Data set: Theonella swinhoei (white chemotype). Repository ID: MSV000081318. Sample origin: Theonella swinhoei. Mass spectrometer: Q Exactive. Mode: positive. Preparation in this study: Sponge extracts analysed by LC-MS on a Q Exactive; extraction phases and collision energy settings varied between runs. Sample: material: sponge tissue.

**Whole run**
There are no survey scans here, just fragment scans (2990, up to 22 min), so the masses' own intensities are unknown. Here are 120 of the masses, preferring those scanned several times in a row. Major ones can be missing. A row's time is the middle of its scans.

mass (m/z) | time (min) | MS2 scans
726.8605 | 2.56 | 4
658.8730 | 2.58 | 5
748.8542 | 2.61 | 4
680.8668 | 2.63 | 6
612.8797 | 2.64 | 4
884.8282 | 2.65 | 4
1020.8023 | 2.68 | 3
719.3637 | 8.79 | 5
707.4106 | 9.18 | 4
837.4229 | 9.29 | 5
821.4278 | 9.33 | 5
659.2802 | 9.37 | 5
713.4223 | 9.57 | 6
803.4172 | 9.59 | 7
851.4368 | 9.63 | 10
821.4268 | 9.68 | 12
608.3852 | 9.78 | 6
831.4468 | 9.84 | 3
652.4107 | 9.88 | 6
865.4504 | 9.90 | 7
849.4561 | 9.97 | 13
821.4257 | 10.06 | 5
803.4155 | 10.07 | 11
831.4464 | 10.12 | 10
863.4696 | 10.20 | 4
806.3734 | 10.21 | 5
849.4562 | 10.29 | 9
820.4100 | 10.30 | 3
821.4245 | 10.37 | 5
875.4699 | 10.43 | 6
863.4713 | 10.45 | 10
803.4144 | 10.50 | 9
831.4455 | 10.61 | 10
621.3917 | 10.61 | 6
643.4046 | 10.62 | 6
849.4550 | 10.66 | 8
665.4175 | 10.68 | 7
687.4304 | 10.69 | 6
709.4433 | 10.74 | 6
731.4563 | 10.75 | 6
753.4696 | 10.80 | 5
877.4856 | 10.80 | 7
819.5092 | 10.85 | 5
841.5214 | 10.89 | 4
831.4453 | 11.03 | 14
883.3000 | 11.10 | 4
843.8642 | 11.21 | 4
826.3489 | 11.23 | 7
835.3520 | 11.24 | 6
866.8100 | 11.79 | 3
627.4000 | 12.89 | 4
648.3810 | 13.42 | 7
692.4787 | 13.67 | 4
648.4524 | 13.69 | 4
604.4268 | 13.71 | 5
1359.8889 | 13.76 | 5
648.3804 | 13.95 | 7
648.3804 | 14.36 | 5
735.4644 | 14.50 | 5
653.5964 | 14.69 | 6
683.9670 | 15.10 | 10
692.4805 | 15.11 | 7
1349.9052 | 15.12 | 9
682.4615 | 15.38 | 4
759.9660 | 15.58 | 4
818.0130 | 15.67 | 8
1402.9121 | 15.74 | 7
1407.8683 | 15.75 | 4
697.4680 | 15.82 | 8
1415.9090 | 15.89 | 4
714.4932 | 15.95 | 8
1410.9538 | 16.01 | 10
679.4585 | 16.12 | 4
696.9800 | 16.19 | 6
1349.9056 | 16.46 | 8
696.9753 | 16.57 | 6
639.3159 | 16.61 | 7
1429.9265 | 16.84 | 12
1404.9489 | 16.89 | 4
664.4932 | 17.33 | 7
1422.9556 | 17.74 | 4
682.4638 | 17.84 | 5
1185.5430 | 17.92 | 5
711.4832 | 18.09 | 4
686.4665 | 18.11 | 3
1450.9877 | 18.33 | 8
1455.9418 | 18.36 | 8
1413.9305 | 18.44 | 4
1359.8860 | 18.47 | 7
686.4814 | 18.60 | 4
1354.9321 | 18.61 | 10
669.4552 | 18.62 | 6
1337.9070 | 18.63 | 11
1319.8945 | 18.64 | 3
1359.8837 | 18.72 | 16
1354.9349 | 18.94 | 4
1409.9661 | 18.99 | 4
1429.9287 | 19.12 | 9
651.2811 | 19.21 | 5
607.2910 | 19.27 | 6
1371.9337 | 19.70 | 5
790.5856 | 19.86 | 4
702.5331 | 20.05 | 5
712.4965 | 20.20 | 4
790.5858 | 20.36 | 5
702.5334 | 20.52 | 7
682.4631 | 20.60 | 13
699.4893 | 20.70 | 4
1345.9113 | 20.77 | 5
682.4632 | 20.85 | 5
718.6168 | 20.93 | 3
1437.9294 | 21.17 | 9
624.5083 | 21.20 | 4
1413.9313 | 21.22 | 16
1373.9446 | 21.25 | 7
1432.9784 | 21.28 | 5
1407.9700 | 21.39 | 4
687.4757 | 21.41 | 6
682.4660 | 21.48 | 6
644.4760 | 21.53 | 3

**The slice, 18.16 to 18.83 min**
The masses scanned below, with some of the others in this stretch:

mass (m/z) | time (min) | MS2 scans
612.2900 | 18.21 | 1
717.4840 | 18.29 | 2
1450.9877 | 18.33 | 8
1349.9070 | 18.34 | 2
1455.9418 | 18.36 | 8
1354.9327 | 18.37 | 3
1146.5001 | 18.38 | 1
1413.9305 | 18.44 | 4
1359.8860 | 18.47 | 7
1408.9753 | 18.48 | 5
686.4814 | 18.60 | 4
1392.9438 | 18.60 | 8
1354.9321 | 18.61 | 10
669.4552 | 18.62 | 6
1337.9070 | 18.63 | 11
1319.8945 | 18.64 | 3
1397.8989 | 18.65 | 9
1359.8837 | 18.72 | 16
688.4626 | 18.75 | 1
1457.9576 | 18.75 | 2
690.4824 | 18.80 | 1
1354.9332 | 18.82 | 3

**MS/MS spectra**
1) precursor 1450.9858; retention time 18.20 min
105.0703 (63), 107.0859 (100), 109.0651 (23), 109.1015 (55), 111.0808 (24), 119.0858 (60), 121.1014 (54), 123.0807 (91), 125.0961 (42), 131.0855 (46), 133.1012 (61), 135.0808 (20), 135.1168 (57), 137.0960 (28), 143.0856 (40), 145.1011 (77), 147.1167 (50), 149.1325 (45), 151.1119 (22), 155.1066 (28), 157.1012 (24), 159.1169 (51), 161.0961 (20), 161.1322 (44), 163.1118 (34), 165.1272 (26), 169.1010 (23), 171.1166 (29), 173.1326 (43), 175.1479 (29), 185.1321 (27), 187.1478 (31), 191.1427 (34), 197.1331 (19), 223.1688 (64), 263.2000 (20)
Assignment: Low-mass fragments fit 173.1326 C13H17+, 159.1169 C12H15+, 157.1012 C12H13+, 149.1325 C11H17+, 145.1011 C11H13+, 143.0856 C11H11+, 135.1168 C10H15+, 135.0808 C9H11O+, 133.1012 C10H13+, 131.0855 C10H11+, 123.0807 C8H11O+, 121.1014 C9H13+, 119.0858 C9H11+, 111.0808 C7H11O+, 109.1015 C8H13+, 109.0651 C7H9O+, 107.0859 C8H11+, 105.0703 C8H9+. Formula: undetermined. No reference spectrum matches.

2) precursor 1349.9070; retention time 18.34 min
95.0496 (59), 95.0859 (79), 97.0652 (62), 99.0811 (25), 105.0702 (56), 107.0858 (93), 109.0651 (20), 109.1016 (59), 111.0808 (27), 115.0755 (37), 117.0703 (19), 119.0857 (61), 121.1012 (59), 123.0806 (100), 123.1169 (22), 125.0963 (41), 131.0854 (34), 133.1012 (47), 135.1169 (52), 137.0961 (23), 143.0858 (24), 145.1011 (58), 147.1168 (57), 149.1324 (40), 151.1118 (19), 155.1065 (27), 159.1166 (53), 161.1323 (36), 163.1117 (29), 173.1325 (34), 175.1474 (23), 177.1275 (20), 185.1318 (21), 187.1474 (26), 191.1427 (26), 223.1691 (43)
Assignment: Low-mass fragments fit 173.1325 C13H17+, 149.1324 C11H17+, 147.1168 C11H15+, 145.1011 C11H13+, 143.0858 C11H11+, 135.1169 C10H15+, 133.1012 C10H13+, 131.0854 C10H11+, 123.1169 C9H15+, 121.1012 C9H13+, 119.0857 C9H11+, 117.0703 C9H9+, 111.0808 C7H11O+, 109.1016 C8H13+, 109.0651 C7H9O+, 107.0858 C8H11+, 105.0702 C8H9+, 99.0811 C6H11O+, 97.0652 C6H9O+, 95.0859 C7H11+, 95.0496 C6H7O+. Formula: undetermined. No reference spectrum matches.

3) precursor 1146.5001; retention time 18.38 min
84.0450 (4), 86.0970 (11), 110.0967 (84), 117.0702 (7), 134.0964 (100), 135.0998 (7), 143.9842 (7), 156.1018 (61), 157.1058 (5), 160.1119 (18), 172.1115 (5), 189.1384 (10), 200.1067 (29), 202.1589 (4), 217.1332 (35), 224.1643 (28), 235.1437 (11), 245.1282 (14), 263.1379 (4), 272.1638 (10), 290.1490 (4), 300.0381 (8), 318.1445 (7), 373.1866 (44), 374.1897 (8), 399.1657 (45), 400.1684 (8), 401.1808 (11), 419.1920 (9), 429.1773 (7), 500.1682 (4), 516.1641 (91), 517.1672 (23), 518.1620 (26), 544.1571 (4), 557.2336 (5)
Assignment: [M+NH4]+ of C55H69ClN10O14; probably Hormaomycin, CC=CC1CC2C(=O)OC(C)C(NC(=O)C(CC3CC3[N+](=O)[O-])NC(=O)c3ccc(Cl)n3O)C(=O)NC(C(C)c3ccccc3)C(=O)NC(CC3CC3[N+](=O)[O-])C(=O)NC(C(C)c3ccccc3)C(=O)NC(C(C)CC)C(=O)N2C1 or a near isomer.
Assigned peaks: 84.0450 = C4H6NO+ | 86.0970 = C5H12N+ | 110.0967 = C7H12N+ | 117.0702 = C9H9+ | 134.0964 = C9H12N+ | 156.1018 = C8H14NO2+ | 160.1119 = C11H14N+ | 189.1384 = C12H17N2+ | 200.1067 = C11H12N4+• | 202.1589 = C14H20N+ | 217.1332 = C11H15N5+• | 224.1643 = C8H23ClN5+ | 235.1437 = C8H20ClN6+ | 245.1282 = C9H18ClN6+ | 263.1379 = C10H15N8O+
Structure candidates for C55H69ClN10O14 [M+NH4]+, most likely first: 24% Hormaomycin, CC=CC1CC2C(=O)OC(C)C(NC(=O)C(CC3CC3[N+](=O)[O-])NC(=O)c3ccc(Cl)n3O)C(=O)NC(C(C)c3ccccc3)C(=O)NC(CC3CC3[N+](=O)[O-])C(=O)NC(C(C)c3ccccc3)C(=O)NC(C(C)CC)C(=O)N2C1 | 6% CC=CC1CC2C(=O)N(C(=O)C(CC3CC3[N+](=O)[O-])NC(=O)c3ccc(Cl)n3O)C(C(C)O)C(=O)NC(C(C)c3ccccc3)C(=O)NC(CC3CC3[N+](=O)[O-])C(=O)NC(C(C)c3ccccc3)C(=O)NC(C(C)CC)C(=O)N2C1 | 70% not listed

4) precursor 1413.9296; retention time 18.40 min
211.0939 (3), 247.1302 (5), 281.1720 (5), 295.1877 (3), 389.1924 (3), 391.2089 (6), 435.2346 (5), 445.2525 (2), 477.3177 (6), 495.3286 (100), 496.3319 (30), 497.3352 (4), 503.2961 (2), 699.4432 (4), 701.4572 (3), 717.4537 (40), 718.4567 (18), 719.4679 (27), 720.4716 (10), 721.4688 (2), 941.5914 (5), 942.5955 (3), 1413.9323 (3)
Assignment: [M+Na]+ of C78H134O20; a weak lead is COC1CC(C)OC(CCC(C)C(O)C(C)C2OC(=O)C=CC(C)=CCC(O)CC3CCCC(CC(OC)C(C)C(O)CC(O)C(C)C(C(C)C(O)C(C)CCC4CC(OC)CC(C)O4)OC(=O)C=CC(C)=CCC(O)CC4C=CCC(CC(OC)C(C)C(O)CC(O)C2C)O4)O3)C1 or something close to it.

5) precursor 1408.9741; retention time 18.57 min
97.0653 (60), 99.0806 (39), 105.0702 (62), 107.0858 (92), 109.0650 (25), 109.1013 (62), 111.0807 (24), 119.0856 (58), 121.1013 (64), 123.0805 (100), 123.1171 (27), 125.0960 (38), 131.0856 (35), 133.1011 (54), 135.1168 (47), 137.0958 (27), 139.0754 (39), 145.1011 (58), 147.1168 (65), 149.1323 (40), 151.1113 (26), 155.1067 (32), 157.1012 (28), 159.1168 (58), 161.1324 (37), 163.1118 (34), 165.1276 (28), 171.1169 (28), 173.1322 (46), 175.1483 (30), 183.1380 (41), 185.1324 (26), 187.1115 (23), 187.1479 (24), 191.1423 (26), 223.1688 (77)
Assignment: Likely formula C78H134O20 ([M+NH4]+, ion C78H138NO20+). Another ion of the same compound would help confirm this.
Assigned peaks: 97.0653 = C6H9O+ | 99.0806 = C6H11O+ | 105.0702 = C8H9+ | 107.0858 = C8H11+ | 109.0650 = C7H9O+ | 109.1013 = C8H13+ | 111.0807 = C7H11O+ | 119.0856 = C9H11+ | 121.1013 = C9H13+ | 123.0805 = C8H11O+ | 123.1171 = C9H15+ | 125.0960 = C8H13O+ | 131.0856 = C10H11+ | 133.1011 = C10H13+ | 135.1168 = C10H15+ | 137.0958 = C9H13O+ | 139.0754 = C8H11O2+ | 145.1011 = C11H13+ | 147.1168 = C11H15+ | 149.1323 = C11H17+ | 155.1067 = C9H15O2+ | 157.1012 = C12H13+ | 159.1168 = C12H15+ | 161.1324 = C12H17+ | 163.1118 = C11H15O+ | 165.1276 = C11H17O+ | 171.1169 = C13H15+ | 173.1322 = C13H17+ | 175.1483 = C13H19+ | 183.1380 = C11H19O2+ | 185.1324 = C14H17+

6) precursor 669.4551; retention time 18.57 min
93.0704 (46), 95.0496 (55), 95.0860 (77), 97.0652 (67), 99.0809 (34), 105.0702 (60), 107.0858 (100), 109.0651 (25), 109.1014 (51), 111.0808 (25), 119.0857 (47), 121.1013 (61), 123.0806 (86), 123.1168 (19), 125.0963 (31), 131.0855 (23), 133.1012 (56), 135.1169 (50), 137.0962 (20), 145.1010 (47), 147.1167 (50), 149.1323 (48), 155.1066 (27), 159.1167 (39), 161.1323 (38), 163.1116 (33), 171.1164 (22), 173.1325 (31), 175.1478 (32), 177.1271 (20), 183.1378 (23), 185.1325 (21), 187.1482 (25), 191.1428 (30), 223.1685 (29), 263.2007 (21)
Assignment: Low-mass fragments fit 173.1325 C13H17+, 159.1167 C12H15+, 147.1167 C11H15+, 135.1169 C10H15+, 133.1012 C10H13+, 131.0855 C10H11+, 123.1168 C9H15+, 121.1013 C9H13+, 119.0857 C9H11+, 111.0808 C7H11O+, 109.1014 C8H13+, 109.0651 C7H9O+, 107.0858 C8H11+, 105.0702 C8H9+, 99.0809 C6H11O+, 97.0652 C6H9O+, 95.0860 C7H11+, 95.0496 C6H7O+, 93.0704 C7H9+. Formula: undetermined. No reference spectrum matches.

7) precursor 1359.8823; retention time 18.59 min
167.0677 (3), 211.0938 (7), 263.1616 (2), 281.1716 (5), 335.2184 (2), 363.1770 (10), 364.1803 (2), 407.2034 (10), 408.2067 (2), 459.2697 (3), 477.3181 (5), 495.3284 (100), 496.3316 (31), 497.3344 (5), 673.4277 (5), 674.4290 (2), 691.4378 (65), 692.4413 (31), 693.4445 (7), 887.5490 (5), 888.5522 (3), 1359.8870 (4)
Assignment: Tentative composition C74H128NaO20+.

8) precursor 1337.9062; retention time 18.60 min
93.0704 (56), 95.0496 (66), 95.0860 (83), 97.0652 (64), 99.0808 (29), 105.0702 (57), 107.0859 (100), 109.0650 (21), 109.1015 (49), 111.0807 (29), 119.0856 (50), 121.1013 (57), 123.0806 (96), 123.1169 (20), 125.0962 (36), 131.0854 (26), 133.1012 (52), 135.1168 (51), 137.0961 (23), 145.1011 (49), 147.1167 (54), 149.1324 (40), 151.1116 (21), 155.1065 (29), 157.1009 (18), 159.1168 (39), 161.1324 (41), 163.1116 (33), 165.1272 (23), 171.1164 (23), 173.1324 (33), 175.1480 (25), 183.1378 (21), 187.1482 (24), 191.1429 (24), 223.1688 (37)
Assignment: Tentative composition C74H129O20+.
Assigned peaks: 93.0704 = C7H9+ | 95.0496 = C6H7O+ | 95.0860 = C7H11+ | 97.0652 = C6H9O+ | 99.0808 = C6H11O+ | 105.0702 = C8H9+ | 107.0859 = C8H11+ | 109.0650 = C7H9O+ | 109.1015 = C8H13+ | 111.0807 = C7H11O+ | 119.0856 = C9H11+ | 121.1013 = C9H13+ | 123.0806 = C8H11O+ | 123.1169 = C9H15+ | 125.0962 = C8H13O+ | 131.0854 = C10H11+ | 133.1012 = C10H13+ | 135.1168 = C10H15+ | 137.0961 = C9H13O+ | 145.1011 = C11H13+ | 147.1167 = C11H15+ | 149.1324 = C11H17+ | 151.1116 = C10H15O+ | 155.1065 = C9H15O2+ | 157.1009 = C12H13+ | 159.1168 = C12H15+ | 161.1324 = C12H17+ | 163.1116 = C11H15O+ | 165.1272 = C11H17O+ | 173.1324 = C13H17+ | 175.1480 = C13H19+ | 183.1378 = C11H19O2+ | 187.1482 = C14H19+ | 191.1429 = C13H19O+
Structure candidates for C74H128O20 [M+H]+, most likely first: 14% Misakinolide A, COC1CC(C)OC(CCC(C)C(O)C(C)C2OC(=O)C(C)=CCC(O)CC3C=CCC(CC(OC)C(C)C(O)CC(O)C(C)C(C(C)C(O)C(C)CCC4CC(OC)CC(C)O4)OC(=O)C(C)=CCC(O)CC4C=CCC(CC(OC)C(C)C(O)CC(O)C2C)O4)O3)C1 | 86% not listed

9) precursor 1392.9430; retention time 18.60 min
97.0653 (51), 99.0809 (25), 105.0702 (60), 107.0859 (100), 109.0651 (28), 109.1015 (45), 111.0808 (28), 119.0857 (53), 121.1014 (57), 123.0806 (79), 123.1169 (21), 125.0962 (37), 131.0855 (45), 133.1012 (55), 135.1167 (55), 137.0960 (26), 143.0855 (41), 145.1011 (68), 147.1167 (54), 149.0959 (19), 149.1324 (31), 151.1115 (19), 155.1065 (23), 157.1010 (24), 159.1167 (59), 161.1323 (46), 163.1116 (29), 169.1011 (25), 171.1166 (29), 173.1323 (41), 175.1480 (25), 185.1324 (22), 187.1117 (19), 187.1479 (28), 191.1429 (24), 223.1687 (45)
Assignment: Likely formula C77H130O20 ([M+NH4]+, ion C77H134NO20+).
Assigned peaks: 97.0653 = C6H9O+ | 99.0809 = C6H11O+ | 105.0702 = C8H9+ | 107.0859 = C8H11+ | 109.0651 = C7H9O+ | 109.1015 = C8H13+ | 111.0808 = C7H11O+ | 119.0857 = C9H11+ | 121.1014 = C9H13+ | 123.0806 = C8H11O+ | 123.1169 = C9H15+ | 125.0962 = C8H13O+ | 131.0855 = C10H11+ | 133.1012 = C10H13+ | 135.1167 = C10H15+ | 137.0960 = C9H13O+ | 143.0855 = C11H11+ | 145.1011 = C11H13+ | 147.1167 = C11H15+ | 149.0959 = C10H13O+ | 149.1324 = C11H17+ | 151.1115 = C10H15O+ | 155.1065 = C9H15O2+ | 157.1010 = C12H13+ | 159.1167 = C12H15+ | 161.1323 = C12H17+ | 163.1116 = C11H15O+ | 169.1011 = C13H13+ | 171.1166 = C13H15+ | 173.1323 = C13H17+ | 175.1480 = C13H19+ | 185.1324 = C14H17+ | 187.1117 = C13H15O+ | 187.1479 = C14H19+ | 191.1429 = C13H19O+

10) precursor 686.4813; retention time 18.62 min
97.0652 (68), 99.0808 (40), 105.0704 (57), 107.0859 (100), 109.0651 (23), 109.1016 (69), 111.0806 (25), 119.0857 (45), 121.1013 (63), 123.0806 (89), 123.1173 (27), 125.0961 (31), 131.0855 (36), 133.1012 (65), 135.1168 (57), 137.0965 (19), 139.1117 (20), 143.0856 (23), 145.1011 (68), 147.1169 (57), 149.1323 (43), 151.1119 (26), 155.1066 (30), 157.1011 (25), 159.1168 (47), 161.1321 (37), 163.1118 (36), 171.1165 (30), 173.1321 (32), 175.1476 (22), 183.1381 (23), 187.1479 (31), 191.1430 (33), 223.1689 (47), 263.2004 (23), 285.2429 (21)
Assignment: Low-mass fragments fit 159.1168 C12H15+, 157.1011 C12H13+, 147.1169 C11H15+, 145.1011 C11H13+, 143.0856 C11H11+, 137.0965 C9H13O+, 135.1168 C10H15+, 133.1012 C10H13+, 131.0855 C10H11+, 123.1173 C9H15+, 121.1013 C9H13+, 119.0857 C9H11+, 111.0806 C7H11O+, 109.1016 C8H13+, 109.0651 C7H9O+, 107.0859 C8H11+, 105.0704 C8H9+, 99.0808 C6H11O+, 97.0652 C6H9O+. Formula candidates: C37H68NO10+, score 0.16. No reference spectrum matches.

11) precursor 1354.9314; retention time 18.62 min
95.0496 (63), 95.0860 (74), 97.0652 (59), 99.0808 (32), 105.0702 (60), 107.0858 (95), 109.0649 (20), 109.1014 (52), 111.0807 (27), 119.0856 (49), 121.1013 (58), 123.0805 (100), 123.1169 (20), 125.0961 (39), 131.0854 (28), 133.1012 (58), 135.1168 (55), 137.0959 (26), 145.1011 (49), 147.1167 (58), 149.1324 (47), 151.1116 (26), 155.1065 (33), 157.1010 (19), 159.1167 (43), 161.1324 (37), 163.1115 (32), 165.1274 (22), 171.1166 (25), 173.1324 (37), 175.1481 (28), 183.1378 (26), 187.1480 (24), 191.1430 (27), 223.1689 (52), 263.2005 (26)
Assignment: Likely formula C74H128O20 ([M+NH4]+, ion C74H132NO20+).
Assigned peaks: 95.0496 = C6H7O+ | 95.0860 = C7H11+ | 97.0652 = C6H9O+ | 99.0808 = C6H11O+ | 105.0702 = C8H9+ | 107.0858 = C8H11+ | 109.0649 = C7H9O+ | 109.1014 = C8H13+ | 111.0807 = C7H11O+ | 119.0856 = C9H11+ | 121.1013 = C9H13+ | 123.0805 = C8H11O+ | 123.1169 = C9H15+ | 125.0961 = C8H13O+ | 131.0854 = C10H11+ | 133.1012 = C10H13+ | 135.1168 = C10H15+ | 137.0959 = C9H13O+ | 145.1011 = C11H13+ | 147.1167 = C11H15+ | 149.1324 = C11H17+ | 151.1116 = C10H15O+ | 155.1065 = C9H15O2+ | 157.1010 = C12H13+ | 159.1167 = C12H15+ | 161.1324 = C12H17+ | 163.1115 = C11H15O+ | 165.1274 = C11H17O+ | 171.1166 = C13H15+ | 173.1324 = C13H17+ | 175.1481 = C13H19+ | 183.1378 = C11H19O2+ | 187.1480 = C14H19+ | 191.1430 = C13H19O+ | 263.2005 = C17H27O2+
Structure candidates for C74H128O20 [M+NH4]+, most likely first: 26% Misakinolide A, COC1CC(C)OC(CCC(C)C(O)C(C)C2OC(=O)C(C)=CCC(O)CC3C=CCC(CC(OC)C(C)C(O)CC(O)C(C)C(C(C)C(O)C(C)CCC4CC(OC)CC(C)O4)OC(=O)C(C)=CCC(O)CC4C=CCC(CC(OC)C(C)C(O)CC(O)C2C)O4)O3)C1 | 4% COC1CC(C)OC(CCC(C)C(O)C(C)C2OC(=O)C(C)=CCC(O)CC3C=CCC(CC(OC)C(C)C(O)CC(O)C(C)C(O)C(C)C(C(C)CCC4CC(OC)CC(C)O4)OC(=O)C(C)=CCC(O)CC4C=CCC(CC(OC)C(C)C(O)CC(O)C2C)O4)O3)C1 | 3% COC1CC(C)OC(CCC(C)C(O)C(C)C2OC(=O)C(C)=CCC(O)CC3C=CCC(CC(OC)C(C)C(O)CC(O)C(C)C(C(C)C(O)C(C)CCC4CC(OC)CC(C)O4)OC(=O)C(C)=CCC(O)CC4C=CCC(CC(CO)C(C)C(O)CC(O)C2C)O4)O3)C1 | 67% not listed

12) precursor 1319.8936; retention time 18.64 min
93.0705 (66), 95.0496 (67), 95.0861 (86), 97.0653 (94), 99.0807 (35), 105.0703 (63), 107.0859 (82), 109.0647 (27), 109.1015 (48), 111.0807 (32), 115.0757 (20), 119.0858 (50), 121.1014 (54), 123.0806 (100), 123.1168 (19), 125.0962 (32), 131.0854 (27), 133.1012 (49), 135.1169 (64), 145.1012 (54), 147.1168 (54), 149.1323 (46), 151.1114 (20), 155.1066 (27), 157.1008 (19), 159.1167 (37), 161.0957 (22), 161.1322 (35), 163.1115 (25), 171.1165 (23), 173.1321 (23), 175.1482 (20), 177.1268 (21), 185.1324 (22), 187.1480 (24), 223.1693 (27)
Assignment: Appears at about the same time as scan 11, and together they fit one molecule, C74H128O20, as [M+NH4]+ there and [M+H-H2O]+ here. Going by this scan only: Low-mass fragments fit 147.1168 C11H15+, 145.1012 C11H13+, 135.1169 C10H15+, 133.1012 C10H13+, 131.0854 C10H11+, 123.1168 C9H15+, 121.1014 C9H13+, 119.0858 C9H11+, 115.0757 C6H11O2+, 111.0807 C7H11O+, 109.1015 C8H13+, 107.0859 C8H11+, 105.0703 C8H9+, 99.0807 C6H11O+, 97.0653 C6H9O+, 95.0861 C7H11+, 95.0496 C6H7O+, 93.0705 C7H9+. Formula: undetermined. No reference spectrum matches.

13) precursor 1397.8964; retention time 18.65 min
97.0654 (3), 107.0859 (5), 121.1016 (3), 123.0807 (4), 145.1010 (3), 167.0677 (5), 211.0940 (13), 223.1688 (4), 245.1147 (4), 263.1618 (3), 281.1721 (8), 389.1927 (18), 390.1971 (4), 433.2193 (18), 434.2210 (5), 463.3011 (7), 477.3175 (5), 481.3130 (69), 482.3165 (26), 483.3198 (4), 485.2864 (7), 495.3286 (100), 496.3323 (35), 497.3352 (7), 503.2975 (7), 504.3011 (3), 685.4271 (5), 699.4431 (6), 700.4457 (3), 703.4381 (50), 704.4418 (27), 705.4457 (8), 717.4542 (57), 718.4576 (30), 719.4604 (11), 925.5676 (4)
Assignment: [M+Na]+ of C77H130O20; a weak lead is swinholide B, COC1CC(C)OC(CCC(C)C(O)C(C)C2OC(=O)C=CC(C)=CCC(O)CC3C=CCC(CC(OC)C(C)C(O)CC(O)C(C)C(C(C)C(O)C(C)CCC4CC(OC)CC(C)O4)OC(=O)C=CC(C)=CCC(O)CC4C=CCC(CC(OC)CC(O)CC(O)C2C)O4)O3)C1 or something close to it.
Assigned peaks: 107.0859 = C8H11+ | 123.0807 = C8H11O+ | 167.0677 = C7H12NaO3+ | 211.0940 = C9H16NaO4+ | 389.1927 = C29H25O+ | 433.2193 = C31H29O2+ | 477.3175 = C35H41O+ | 481.3130 = C34H41O2+ | 485.2864 = C36H37O+ | 495.3286 = C35H43O2+ | 503.2975 = C36H39O2+

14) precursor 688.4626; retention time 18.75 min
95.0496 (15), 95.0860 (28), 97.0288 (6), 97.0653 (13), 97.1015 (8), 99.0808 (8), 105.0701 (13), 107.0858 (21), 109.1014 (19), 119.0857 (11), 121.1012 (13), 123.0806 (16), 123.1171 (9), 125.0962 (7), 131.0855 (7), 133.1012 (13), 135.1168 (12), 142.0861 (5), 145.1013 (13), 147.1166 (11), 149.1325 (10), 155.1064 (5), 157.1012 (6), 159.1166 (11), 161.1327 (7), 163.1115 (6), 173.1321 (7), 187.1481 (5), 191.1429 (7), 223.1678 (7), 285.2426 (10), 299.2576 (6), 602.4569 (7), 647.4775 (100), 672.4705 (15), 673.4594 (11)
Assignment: Low-mass fragments fit 161.1327 C12H17+, 157.1012 C12H13+, 149.1325 C11H17+, 145.1013 C11H13+, 135.1168 C10H15+, 133.1012 C10H13+, 131.0855 C10H11+, 123.1171 C9H15+, 121.1012 C9H13+, 119.0857 C9H11+, 109.1014 C8H13+, 107.0858 C8H11+, 105.0701 C8H9+, 99.0808 C6H11O+, 97.1015 C7H13+, 97.0653 C6H9O+, 97.0288 C5H5O2+, 95.0860 C7H11+, 95.0496 C6H7O+. Formula: undetermined. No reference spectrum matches.

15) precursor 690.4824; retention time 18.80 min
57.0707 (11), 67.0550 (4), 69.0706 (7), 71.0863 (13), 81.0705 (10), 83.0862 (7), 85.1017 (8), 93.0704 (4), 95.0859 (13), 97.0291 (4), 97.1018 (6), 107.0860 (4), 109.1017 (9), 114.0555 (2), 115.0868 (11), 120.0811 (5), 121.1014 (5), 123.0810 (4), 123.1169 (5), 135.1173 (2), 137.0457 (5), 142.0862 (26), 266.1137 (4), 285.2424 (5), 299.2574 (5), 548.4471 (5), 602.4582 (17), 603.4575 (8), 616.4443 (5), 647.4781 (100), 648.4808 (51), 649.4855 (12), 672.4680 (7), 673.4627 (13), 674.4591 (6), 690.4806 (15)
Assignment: Precursor loses HNCO to 647.4781. Low-mass fragments fit 123.1169 C9H15+, 121.1014 C9H13+, 120.0811 C8H10N+, 115.0868 C5H11N2O+, 109.1017 C8H13+, 97.1018 C7H13+, 95.0859 C7H11+, 85.1017 C6H13+, 83.0862 C6H11+, 81.0705 C6H9+, 71.0863 C5H11+, 69.0706 C5H9+, 57.0707 C4H9+. Formula: undetermined. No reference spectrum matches.

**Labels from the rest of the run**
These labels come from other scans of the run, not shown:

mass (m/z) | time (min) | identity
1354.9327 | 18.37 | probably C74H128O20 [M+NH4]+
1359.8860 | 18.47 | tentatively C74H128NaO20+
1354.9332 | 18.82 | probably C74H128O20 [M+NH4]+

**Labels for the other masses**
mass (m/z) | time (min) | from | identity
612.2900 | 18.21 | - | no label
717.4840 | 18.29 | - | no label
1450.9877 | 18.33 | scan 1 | no label
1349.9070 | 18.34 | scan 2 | no label
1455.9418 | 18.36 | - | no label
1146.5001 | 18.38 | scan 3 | likely Hormaomycin or an isomer, C55H69ClN10O14 [M+NH4]+
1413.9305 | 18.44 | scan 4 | tentatively COC1CC(C)OC(CCC(C)C(O)C(C)C2OC(=O)C=CC(C)=CCC(O)CC3CCCC(CC(OC)C(C)C(O)CC(O)C(C)C(C(C)C(O)C(C)CCC4CC(OC)CC(C)O4)OC(=O)C=CC(C)=CCC(O)CC4C=CCC(CC(OC)C(C)C(O)CC(O)C2C)O4)O3)C1 or an isomer, C78H134O20 [M+Na]+
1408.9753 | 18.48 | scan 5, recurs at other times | probably C78H134O20 [M+NH4]+ (perhaps background, or a peak's tail)
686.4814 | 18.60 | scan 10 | no label
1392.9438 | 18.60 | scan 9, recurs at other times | probably C77H130O20 [M+NH4]+ (perhaps background, or a peak's tail)
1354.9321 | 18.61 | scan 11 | probably C74H128O20 [M+NH4]+
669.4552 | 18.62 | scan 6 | no label
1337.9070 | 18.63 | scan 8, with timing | probably [M+H]+ of the molecule that gives 1354.9321 (C74H128O20)
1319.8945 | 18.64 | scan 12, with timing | probably [M+H-H2O]+ of the molecule that gives 1354.9321 (C74H128O20)
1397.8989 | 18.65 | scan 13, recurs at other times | tentatively swinholide B or an isomer, C77H130O20 [M+Na]+ (perhaps background, or a peak's tail)
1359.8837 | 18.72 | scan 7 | tentatively C74H128NaO20+
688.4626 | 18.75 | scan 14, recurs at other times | no label (perhaps background, or a peak's tail)
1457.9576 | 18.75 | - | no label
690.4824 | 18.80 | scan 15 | no label

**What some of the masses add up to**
- At 18.61 min, 3 masses probably come from one molecule, C74H128O20: 1354.9321 [M+NH4]+, 1337.9070 [M+H]+ and 1319.8945 [M+H-H2O]+.